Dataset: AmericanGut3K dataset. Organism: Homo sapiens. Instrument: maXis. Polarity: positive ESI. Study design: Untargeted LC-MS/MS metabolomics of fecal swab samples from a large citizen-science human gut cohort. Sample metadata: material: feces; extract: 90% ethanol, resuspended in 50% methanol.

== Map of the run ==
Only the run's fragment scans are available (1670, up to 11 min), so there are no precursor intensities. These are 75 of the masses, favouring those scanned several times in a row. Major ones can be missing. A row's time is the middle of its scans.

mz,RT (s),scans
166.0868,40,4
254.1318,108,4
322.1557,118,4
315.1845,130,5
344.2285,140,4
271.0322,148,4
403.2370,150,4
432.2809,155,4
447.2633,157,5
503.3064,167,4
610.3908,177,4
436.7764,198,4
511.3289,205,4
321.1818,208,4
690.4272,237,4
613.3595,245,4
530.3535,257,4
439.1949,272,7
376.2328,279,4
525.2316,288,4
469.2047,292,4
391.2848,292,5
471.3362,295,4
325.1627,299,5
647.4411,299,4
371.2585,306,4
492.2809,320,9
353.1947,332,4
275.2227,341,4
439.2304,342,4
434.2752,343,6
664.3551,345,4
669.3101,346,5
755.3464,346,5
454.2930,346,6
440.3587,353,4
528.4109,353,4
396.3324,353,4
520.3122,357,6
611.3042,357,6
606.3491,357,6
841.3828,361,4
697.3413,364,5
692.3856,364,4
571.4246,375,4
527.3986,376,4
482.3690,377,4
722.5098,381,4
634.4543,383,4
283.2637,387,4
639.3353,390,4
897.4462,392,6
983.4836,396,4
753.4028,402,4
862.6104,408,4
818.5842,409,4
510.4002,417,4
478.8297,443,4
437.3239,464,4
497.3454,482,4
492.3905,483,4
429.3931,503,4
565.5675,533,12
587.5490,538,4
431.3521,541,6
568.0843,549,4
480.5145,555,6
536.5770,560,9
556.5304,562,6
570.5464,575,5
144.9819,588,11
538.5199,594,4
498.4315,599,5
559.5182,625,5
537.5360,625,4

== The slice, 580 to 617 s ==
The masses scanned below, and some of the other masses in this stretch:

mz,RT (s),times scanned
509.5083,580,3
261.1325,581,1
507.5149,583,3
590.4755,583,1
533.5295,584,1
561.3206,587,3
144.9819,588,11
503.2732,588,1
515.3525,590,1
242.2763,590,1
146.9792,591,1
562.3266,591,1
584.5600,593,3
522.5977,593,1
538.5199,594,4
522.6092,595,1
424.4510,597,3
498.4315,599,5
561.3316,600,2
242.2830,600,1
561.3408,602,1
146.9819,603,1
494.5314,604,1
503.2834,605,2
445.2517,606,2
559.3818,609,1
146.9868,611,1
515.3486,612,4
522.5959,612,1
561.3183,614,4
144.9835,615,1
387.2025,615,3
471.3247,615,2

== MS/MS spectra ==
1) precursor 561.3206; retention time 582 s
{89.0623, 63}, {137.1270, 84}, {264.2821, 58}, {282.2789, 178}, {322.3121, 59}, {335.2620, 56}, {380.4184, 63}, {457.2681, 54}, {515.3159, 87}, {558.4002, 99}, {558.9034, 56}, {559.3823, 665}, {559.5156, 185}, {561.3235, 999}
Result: Mass differences fit CH2O2 to 515.3159. No formula scored well. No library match.

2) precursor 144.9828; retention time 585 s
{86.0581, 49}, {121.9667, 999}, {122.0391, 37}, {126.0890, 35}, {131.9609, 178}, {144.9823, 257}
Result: Best ion formula, uncertain: C5H2N2NaS+. Much of the strong signal is not assigned to this ion.

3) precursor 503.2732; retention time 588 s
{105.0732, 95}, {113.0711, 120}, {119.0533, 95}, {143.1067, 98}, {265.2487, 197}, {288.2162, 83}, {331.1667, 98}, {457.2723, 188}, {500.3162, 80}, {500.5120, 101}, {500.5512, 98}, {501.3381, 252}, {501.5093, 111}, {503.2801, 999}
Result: Fragments with one fitting formula: 143.1067 C8H15O2+, 113.0711 C5H9N2O+. No formula scored well. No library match.

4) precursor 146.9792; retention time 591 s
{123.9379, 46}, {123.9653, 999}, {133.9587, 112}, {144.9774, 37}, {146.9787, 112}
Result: Reads as inorganic or metal-containing ion.

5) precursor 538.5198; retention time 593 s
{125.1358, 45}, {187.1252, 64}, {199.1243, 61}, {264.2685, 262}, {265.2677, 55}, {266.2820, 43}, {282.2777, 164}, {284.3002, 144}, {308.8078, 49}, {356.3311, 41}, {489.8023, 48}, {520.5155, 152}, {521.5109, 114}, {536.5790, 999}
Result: Ion C34H68NO3+, likely [M+H]+ of C34H67NO3; structure open.

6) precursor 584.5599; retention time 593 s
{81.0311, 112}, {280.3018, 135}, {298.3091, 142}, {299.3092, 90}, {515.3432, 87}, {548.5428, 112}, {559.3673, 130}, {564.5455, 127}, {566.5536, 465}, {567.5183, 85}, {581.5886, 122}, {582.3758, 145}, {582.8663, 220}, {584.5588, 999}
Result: Ion formula C36H74NO4+; adduct and structure open.

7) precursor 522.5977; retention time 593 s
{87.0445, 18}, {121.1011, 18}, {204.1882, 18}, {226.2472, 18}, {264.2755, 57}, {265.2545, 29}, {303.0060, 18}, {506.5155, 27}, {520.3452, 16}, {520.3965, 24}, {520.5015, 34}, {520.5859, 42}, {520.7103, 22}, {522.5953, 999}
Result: Best ion formula, uncertain: C36H76N+.

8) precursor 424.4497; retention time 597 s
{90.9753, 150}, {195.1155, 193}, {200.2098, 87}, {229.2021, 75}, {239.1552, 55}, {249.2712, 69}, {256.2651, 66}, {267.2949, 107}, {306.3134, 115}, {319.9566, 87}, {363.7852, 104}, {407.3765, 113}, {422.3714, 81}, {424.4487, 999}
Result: Best ion formula, uncertain: C28H58NO+. A better scan would help confirm this.

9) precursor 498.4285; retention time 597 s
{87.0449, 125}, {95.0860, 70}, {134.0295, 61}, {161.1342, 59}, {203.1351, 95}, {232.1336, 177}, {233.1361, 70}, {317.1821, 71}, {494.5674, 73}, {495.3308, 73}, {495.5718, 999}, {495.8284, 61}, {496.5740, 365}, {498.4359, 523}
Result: Fragments with one fitting formula: 95.0860 C7H11+, 87.0449 C4H7O2+. No formula scored well. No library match.

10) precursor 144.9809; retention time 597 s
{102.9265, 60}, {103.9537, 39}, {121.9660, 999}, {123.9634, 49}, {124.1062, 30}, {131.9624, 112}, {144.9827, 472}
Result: Reads as inorganic or metal-containing ion.

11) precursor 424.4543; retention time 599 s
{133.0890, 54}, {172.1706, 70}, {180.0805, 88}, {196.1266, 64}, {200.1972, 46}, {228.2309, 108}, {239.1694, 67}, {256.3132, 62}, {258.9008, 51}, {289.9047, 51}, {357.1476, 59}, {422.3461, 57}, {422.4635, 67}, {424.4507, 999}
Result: Best ion formula, uncertain: C28H58NO+. A better scan would help confirm this.

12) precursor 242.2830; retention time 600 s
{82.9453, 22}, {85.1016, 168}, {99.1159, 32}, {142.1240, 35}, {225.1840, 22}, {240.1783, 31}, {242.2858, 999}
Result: Fragments with one fitting formula: 99.1159 C7H15+, 85.1016 C6H13+. Tentative formulas, best first: C16H36N+, score 0.49. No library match.

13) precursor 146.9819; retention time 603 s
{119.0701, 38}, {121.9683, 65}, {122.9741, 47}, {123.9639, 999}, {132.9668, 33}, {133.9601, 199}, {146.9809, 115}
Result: Reads as inorganic or metal-containing ion.

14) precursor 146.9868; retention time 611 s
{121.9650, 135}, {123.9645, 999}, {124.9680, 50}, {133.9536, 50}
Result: Reads as inorganic or metal-containing ion.

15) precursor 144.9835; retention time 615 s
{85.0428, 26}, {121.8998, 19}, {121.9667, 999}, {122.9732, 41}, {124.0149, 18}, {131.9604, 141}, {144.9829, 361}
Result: Best ion formula, uncertain: C5H2N2NaS+. A better scan would help confirm this. Much of the strong signal is not assigned to this ion.

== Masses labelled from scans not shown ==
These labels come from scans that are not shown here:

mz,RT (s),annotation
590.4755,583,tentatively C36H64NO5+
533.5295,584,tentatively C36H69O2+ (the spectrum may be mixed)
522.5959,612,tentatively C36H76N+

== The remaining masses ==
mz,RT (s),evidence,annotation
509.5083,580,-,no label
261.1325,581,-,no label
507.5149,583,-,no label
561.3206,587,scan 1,no label
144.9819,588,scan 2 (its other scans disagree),tentatively C5H2N2NaS+ (the spectrum may be mixed)
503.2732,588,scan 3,no label
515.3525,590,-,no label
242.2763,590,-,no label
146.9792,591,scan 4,probably an inorganic or metal-containing ion
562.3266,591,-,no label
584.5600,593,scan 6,probably C36H74NO4+
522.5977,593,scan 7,tentatively C36H76N+
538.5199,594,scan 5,probably C34H67NO3 [M+H]+
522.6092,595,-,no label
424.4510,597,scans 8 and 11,tentatively C28H58NO+
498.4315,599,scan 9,no label
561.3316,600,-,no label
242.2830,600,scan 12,no label
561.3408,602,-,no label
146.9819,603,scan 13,probably an inorganic or metal-containing ion
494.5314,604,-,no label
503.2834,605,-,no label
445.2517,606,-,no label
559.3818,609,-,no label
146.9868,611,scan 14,probably an inorganic or metal-containing ion
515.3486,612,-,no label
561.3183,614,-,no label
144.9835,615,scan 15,tentatively C5H2N2NaS+ (the spectrum may be mixed)
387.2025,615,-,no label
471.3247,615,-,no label